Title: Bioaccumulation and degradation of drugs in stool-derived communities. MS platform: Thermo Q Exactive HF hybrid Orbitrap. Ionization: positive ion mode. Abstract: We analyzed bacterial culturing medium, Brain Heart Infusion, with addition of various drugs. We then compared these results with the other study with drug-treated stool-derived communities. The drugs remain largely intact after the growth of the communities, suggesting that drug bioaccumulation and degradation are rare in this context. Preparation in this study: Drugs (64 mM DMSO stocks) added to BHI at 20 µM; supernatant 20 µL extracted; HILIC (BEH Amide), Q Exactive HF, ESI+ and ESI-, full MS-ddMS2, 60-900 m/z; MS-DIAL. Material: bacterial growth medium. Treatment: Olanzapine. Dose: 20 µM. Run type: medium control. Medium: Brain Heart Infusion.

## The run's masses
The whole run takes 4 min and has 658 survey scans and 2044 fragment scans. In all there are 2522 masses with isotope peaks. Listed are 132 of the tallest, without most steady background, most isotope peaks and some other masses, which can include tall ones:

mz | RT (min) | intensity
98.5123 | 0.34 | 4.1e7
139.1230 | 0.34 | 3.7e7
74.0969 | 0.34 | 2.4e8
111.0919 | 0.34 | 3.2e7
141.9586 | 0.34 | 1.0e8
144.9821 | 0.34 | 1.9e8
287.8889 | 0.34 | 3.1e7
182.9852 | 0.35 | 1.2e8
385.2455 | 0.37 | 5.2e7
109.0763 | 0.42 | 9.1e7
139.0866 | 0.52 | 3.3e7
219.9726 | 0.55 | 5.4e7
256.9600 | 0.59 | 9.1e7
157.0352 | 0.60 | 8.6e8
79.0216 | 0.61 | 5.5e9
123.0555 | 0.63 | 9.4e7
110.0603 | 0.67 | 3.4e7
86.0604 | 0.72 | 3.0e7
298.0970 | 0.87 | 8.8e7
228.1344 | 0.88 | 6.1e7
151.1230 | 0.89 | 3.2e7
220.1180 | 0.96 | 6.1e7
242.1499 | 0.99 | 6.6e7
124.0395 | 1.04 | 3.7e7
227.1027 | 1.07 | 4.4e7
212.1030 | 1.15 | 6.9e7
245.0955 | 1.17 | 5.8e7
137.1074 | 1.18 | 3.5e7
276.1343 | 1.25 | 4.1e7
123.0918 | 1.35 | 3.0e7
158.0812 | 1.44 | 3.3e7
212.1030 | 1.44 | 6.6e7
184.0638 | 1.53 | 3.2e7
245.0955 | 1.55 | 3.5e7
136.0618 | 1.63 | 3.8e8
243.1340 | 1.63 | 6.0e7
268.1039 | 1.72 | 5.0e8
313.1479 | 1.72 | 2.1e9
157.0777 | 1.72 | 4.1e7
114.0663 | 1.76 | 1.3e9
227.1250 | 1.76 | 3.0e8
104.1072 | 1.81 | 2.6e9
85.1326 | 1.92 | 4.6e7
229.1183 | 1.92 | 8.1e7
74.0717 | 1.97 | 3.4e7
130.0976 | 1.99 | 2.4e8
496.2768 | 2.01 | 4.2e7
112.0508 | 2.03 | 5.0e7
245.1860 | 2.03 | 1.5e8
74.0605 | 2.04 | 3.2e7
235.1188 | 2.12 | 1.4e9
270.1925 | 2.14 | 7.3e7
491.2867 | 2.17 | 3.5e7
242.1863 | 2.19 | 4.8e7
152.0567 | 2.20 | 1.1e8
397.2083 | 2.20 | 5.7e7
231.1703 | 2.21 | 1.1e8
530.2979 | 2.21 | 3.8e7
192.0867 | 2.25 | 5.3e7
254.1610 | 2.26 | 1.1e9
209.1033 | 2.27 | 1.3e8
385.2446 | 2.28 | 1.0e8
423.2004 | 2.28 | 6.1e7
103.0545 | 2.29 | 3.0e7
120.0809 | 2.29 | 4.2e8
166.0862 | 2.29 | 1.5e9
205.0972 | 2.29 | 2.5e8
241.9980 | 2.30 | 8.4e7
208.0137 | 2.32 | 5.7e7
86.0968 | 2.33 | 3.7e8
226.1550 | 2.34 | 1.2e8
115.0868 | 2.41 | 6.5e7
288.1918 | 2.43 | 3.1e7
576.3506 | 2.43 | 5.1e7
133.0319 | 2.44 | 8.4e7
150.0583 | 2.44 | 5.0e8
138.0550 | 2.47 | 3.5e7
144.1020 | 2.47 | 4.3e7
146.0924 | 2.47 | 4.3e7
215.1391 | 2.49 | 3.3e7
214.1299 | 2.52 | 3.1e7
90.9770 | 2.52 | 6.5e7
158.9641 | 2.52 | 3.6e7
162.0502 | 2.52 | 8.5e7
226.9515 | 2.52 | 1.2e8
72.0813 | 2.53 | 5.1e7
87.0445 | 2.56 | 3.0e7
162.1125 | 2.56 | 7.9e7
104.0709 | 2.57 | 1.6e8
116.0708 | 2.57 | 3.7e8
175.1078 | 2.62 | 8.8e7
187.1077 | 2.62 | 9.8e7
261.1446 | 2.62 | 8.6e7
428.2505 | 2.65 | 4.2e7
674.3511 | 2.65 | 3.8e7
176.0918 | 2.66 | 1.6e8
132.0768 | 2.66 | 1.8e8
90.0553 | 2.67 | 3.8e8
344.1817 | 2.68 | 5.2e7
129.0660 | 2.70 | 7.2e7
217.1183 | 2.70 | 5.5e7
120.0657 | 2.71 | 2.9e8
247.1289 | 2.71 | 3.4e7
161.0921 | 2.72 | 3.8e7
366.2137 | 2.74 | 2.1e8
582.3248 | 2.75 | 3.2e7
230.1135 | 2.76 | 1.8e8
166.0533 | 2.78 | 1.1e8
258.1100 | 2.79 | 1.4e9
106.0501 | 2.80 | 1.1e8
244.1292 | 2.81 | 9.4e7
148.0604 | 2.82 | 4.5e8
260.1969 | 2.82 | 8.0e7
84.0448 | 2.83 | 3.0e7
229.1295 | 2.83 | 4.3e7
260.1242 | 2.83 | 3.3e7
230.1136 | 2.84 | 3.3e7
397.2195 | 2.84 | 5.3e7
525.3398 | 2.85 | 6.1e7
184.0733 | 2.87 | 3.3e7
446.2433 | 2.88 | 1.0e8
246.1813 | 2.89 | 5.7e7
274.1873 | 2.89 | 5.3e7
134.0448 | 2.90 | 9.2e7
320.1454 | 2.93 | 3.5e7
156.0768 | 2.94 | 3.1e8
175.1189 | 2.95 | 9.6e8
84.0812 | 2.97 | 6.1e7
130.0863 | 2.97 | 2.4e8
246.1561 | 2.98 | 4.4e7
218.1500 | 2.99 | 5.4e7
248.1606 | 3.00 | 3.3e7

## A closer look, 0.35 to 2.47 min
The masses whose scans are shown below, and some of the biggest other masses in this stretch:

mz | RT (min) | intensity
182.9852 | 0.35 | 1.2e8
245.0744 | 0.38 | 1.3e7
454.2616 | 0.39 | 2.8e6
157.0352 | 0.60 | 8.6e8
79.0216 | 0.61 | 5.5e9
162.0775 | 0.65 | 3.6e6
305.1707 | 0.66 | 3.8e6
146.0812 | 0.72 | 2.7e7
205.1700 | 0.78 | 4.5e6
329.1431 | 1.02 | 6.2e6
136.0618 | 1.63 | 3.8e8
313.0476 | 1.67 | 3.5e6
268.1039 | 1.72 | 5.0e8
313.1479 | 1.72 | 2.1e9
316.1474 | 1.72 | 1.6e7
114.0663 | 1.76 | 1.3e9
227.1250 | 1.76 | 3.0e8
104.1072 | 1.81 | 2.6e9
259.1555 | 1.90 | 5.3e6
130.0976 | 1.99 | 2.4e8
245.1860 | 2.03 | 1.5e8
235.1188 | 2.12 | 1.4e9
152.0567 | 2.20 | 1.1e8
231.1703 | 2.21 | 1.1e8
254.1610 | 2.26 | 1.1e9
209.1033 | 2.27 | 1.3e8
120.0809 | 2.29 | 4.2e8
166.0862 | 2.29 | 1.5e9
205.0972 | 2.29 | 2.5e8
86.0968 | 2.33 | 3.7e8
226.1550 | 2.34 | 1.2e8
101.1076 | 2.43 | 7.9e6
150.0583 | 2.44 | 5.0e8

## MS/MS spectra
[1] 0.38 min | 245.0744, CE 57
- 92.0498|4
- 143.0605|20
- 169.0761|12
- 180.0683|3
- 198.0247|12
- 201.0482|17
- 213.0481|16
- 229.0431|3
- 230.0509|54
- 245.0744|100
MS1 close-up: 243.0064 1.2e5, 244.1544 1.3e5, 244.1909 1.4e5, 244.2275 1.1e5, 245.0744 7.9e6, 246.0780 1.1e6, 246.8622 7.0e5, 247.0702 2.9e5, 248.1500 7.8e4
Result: Ion C13H13N2OS+, likely [M+H]+ of C13H12N2OS; structure open.
Peak assignments:
- 245.0744 C13H13N2OS+ precursor
- 230.0509 C12H10N2OS+•
- 229.0431 C12H9N2OS+
- 213.0481 C12H9N2S+
- 201.0482 C11H9N2S+
- 198.0247 C11H6N2S+•
- 169.0761 C11H9N2+
- 143.0605 C9H7N2+
- 92.0498 C6H6N+

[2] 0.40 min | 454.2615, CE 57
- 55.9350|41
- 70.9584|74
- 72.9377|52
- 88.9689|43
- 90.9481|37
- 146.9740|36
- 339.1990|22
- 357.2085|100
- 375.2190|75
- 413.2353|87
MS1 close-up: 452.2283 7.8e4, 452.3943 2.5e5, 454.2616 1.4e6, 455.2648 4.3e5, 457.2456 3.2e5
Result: No formula scored well. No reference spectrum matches.

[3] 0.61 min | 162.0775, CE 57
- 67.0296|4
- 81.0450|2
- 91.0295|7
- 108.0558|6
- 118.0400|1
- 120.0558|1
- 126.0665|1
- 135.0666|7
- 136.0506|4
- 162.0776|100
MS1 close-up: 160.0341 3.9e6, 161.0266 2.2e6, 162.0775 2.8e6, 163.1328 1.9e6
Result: Ion C7H8N5+, likely [M+H]+ of C7H7N5; structure open.
Structure candidates for C7H7N5 [M+H]+, most likely first:
- 6-methylpteridin-4-amine, Cc1cnc2ncnc(N)c2n1, p=0.25
- 7-methylpteridin-4-amine, Cc1cnc2c(N)ncnc2n1, p=0.11
- 7-methylpteridin-2-amine, Cc1cnc2cnc(N)nc2n1, p=0.05
- none of these, p=0.59
Peak assignments:
- 162.0776 C7H8N5+ precursor
- 135.0666 C6H7N4+
- 120.0558 C6H6N3+
- 118.0400 C6H4N3+
- 108.0558 C5H6N3+
- 91.0295 C5H3N2+
- 81.0450 C4H5N2+
- 67.0296 C3H3N2+

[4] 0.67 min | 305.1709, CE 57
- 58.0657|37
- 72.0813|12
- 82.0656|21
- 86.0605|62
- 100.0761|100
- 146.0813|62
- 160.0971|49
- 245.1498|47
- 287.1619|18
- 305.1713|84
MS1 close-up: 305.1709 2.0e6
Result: Ion C13H25N2O6+, likely [M+H]+ of C13H24N2O6; structure open.
Peak assignments:
- 305.1713 C13H25N2O6+ precursor
- 245.1498 C11H21N2O4+
- 160.0971 C7H14NO3+
- 146.0813 C6H12NO3+
- 100.0761 C5H10NO+
- 86.0605 C4H8NO+
- 82.0656 C5H8N+
- 72.0813 C4H10N+
- 58.0657 C3H8N+

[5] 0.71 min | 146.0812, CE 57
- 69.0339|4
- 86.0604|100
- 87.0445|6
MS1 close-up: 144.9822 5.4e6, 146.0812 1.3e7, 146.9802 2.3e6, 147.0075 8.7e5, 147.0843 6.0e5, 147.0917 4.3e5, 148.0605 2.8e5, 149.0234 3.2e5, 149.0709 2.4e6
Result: Ion formula C6H12NO3+; adduct and structure open.
Peak assignments:
- 87.0445 C4H7O2+
- 86.0604 C4H8NO+
- 69.0339 C4H5O+

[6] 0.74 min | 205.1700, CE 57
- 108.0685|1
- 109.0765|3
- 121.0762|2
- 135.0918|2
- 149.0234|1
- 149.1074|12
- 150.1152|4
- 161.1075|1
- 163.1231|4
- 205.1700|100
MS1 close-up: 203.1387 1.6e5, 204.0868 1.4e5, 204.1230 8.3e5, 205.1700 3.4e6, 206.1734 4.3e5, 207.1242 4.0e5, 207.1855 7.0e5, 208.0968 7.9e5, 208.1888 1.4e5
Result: Ion C13H21N2+, likely [M+H]+ of C13H20N2; structure open.
Peak assignments:
- 205.1700 C13H21N2+ precursor
- 163.1231 C10H15N2+
- 161.1075 C10H13N2+
- 150.1152 C9H14N2+•
- 149.1074 C9H13N2+
- 135.0918 C8H11N2+
- 121.0762 C7H9N2+
- 109.0765 C6H9N2+

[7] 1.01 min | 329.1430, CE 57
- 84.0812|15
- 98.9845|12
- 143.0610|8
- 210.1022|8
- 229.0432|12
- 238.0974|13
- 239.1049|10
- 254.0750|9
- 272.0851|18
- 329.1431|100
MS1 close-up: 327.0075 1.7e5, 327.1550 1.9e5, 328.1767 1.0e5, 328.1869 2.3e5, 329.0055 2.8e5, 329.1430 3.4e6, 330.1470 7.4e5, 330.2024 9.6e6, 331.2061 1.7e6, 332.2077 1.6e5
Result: Fragments with one fitting formula: 143.0610 C9H7N2+, 84.0812 C5H10N+. No formula scored well. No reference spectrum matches.

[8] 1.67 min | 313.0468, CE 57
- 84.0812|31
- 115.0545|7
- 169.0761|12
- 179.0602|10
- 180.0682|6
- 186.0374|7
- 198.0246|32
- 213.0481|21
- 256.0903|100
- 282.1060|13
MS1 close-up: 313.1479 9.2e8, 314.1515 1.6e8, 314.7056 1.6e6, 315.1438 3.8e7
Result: Fragments with one fitting formula: 115.0545 C9H7+, 84.0812 C5H10N+. No formula scored well. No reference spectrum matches. The spectrum may be mixed.

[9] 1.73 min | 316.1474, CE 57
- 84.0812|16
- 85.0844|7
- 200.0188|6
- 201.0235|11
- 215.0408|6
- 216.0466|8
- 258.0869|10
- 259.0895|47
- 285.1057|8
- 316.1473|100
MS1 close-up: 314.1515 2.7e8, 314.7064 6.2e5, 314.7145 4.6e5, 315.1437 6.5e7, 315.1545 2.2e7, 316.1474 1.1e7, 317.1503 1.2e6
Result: Precursor loses CH5N to 285.1057. Fragments with one fitting formula: 84.0812 C5H10N+. No formula scored well. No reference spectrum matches.

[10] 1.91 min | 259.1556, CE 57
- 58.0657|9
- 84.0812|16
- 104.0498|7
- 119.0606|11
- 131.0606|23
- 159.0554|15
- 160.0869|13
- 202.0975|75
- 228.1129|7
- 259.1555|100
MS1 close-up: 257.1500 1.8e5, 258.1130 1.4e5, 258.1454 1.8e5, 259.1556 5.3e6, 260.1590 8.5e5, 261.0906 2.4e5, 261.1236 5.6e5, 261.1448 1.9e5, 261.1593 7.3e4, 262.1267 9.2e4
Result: Ion C14H19N4O+, likely [M+H]+ of C14H18N4O; structure open.
Structure candidates for C14H18N4O [M+H]+, most likely first:
- CN1CCN(C2=Nc3ccccc3NC(=O)C2)CC1, p=0.22
- CN1CCN(C2=NCC(=O)Nc3ccccc32)CC1, p=0.04
- none of these, p=0.74
Peak assignments:
- 259.1555 C14H19N4O+ precursor
- 228.1129 C13H14N3O+
- 202.0975 C11H12N3O+
- 160.0869 C9H10N3+
- 159.0554 C9H7N2O+
- 131.0606 C8H7N2+
- 119.0606 C7H7N2+
- 104.0498 C7H6N+
- 84.0812 C5H10N+
- 58.0657 C3H8N+

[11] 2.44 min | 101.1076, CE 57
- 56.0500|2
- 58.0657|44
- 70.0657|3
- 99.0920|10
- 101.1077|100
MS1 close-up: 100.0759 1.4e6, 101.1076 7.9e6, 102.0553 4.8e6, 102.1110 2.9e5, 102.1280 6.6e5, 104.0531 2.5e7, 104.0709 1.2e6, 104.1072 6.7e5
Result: [M+H]+ of C5H12N2, probably N-Methylpiperazine, CN1CCNCC1.
Structure candidates for C5H12N2 [M+H]+, most likely first:
- N-Methylpiperazine, CN1CCNCC1, p=0.78
- none of these, p=0.22
Peak assignments:
- 101.1077 C5H13N2+ precursor
- 70.0657 C4H8N+
- 58.0657 C3H8N+
- 56.0500 C3H6N+

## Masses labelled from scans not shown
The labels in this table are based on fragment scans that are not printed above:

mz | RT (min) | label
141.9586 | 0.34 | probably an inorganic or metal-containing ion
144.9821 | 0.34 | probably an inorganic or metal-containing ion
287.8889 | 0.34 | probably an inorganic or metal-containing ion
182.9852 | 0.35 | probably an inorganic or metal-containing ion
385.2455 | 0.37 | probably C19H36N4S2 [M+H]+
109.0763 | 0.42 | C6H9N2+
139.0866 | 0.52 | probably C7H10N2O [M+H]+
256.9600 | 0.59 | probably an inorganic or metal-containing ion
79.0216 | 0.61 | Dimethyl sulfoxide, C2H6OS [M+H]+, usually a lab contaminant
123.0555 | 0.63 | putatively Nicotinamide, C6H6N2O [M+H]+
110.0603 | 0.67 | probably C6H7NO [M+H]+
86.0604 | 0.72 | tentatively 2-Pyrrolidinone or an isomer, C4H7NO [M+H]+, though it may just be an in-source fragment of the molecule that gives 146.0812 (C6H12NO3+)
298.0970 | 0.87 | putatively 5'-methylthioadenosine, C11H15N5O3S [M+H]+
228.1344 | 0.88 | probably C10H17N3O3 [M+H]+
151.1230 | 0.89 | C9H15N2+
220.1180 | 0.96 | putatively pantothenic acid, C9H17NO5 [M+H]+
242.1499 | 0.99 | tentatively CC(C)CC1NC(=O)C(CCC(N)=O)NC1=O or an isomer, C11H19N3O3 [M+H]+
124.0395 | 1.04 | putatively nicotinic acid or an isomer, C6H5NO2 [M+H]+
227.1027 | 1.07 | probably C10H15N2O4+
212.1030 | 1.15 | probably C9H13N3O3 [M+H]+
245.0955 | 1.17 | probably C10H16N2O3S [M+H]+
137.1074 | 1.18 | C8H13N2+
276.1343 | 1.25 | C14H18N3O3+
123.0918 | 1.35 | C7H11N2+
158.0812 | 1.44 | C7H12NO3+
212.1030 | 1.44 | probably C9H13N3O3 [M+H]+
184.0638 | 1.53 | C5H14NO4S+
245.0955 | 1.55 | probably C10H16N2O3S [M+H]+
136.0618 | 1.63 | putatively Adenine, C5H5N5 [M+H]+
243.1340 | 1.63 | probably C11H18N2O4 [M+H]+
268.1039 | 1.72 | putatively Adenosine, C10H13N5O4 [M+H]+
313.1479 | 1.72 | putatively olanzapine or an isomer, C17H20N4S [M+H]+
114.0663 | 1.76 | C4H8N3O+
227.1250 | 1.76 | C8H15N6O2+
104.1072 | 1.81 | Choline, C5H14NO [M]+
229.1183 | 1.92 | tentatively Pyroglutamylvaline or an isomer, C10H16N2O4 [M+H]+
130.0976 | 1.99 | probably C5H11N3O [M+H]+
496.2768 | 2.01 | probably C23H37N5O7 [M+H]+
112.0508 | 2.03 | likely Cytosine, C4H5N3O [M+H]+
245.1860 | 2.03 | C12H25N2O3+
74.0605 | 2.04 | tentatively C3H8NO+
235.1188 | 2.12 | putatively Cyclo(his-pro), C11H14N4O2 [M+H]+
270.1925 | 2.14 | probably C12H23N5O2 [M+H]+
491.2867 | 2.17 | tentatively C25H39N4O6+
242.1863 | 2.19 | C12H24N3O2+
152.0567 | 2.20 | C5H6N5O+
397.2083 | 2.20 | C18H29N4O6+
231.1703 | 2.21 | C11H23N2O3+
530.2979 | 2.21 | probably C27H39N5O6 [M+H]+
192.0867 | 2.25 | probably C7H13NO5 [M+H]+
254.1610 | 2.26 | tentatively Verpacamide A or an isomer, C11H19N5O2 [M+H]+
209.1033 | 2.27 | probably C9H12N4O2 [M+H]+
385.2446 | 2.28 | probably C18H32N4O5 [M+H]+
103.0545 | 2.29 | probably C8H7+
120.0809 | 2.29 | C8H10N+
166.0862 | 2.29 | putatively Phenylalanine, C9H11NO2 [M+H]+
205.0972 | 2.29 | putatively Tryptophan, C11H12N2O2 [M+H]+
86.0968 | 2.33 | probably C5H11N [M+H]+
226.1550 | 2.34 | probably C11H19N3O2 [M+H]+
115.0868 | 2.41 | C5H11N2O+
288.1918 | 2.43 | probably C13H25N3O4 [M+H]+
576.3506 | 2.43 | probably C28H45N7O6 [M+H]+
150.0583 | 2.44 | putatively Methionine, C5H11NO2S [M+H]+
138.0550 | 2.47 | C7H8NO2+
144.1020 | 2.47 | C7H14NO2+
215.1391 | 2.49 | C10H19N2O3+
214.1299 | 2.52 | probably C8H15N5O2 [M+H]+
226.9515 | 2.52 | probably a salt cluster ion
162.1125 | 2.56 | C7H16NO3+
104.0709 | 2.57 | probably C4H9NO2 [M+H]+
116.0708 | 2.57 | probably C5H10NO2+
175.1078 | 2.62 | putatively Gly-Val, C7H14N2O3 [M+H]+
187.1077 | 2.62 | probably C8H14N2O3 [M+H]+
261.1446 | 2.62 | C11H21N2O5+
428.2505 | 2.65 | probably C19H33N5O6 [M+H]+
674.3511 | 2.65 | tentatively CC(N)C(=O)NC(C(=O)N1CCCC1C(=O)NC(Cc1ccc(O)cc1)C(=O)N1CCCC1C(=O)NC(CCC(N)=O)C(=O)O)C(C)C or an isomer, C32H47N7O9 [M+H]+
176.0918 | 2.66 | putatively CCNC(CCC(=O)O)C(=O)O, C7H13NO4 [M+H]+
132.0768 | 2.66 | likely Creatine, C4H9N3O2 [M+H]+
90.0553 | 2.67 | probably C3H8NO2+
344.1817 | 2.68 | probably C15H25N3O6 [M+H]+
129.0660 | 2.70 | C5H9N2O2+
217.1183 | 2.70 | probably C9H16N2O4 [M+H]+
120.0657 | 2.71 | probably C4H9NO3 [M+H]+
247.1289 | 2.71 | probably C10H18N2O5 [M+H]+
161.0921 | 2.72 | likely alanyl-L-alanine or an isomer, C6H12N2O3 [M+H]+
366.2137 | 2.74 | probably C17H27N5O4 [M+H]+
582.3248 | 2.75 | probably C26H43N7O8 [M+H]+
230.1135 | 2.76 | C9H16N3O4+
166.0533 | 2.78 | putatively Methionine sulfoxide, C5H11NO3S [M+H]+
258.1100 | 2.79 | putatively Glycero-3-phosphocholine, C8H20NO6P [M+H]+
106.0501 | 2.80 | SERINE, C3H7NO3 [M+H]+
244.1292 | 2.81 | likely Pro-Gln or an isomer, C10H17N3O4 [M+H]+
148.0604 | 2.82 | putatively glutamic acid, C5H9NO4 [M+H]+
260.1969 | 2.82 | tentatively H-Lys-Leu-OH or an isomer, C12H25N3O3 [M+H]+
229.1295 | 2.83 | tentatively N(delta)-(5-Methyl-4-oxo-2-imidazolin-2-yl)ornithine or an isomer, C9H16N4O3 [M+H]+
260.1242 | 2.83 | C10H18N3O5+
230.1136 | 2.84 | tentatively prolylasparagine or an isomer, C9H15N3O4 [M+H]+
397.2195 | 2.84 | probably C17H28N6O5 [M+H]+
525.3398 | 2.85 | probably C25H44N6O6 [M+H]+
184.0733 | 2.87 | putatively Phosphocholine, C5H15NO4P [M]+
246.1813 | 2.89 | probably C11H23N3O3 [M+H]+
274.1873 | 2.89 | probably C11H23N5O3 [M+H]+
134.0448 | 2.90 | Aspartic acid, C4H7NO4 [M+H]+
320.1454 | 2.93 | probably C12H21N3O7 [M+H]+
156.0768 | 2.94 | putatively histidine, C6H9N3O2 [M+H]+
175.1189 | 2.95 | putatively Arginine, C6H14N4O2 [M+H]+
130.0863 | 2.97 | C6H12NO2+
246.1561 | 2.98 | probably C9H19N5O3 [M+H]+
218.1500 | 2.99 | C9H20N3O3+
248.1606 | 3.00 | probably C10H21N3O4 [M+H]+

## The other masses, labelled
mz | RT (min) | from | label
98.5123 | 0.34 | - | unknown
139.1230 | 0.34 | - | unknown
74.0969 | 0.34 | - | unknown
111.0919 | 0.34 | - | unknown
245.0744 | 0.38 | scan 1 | probably C13H12N2OS [M+H]+
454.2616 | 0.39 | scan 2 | unknown
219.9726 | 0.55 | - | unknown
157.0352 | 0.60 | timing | probably [2M+H]+ of the molecule that gives 79.0216 (Dimethyl sulfoxide), usually a lab contaminant
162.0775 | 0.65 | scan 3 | probably C7H7N5 [M+H]+
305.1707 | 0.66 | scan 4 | probably C13H24N2O6 [M+H]+
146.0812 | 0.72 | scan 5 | C6H12NO3+
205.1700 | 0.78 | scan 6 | probably C13H20N2 [M+H]+
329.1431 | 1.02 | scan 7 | unknown
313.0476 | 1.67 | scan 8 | unknown
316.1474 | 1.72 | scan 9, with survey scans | probably an isotope peak of 313.1479
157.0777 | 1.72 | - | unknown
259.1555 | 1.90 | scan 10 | probably C14H18N4O [M+H]+
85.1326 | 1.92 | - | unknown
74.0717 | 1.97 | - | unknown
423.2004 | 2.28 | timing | probably [M+K]+ of the molecule that gives 385.2446 (C18H32N4O5)
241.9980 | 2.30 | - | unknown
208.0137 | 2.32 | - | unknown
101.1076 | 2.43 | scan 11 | likely N-Methylpiperazine, C5H12N2 [M+H]+
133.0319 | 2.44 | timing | probably [M+H-NH3]+ of the molecule that gives 150.0583 (putatively Methionine)
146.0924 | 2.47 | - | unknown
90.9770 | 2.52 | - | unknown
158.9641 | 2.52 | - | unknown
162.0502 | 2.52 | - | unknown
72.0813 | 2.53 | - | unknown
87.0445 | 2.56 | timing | probably [M+H-NH3]+ of the molecule that gives 104.0709 (C4H9NO2)
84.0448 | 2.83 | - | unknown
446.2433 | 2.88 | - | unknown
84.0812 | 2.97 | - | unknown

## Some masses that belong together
- At 0.61 min, 2 masses probably come from one molecule, Dimethyl sulfoxide (C2H6OS), usually a lab contaminant: 79.0216 [M+H]+ and 157.0352 [2M+H]+.
- At 2.28 min, 2 masses probably come from one molecule, C18H32N4O5: 385.2446 [M+H]+ and 423.2004 [M+K]+.
- At 2.44 min, 2 masses probably come from one molecule, putatively Methionine (C5H11NO2S): 150.0583 [M+H]+ and 133.0319 [M+H-NH3]+.
- At 2.57 min, 2 masses probably come from one molecule, C4H9NO2: 104.0709 [M+H]+ and 87.0445 [M+H-NH3]+.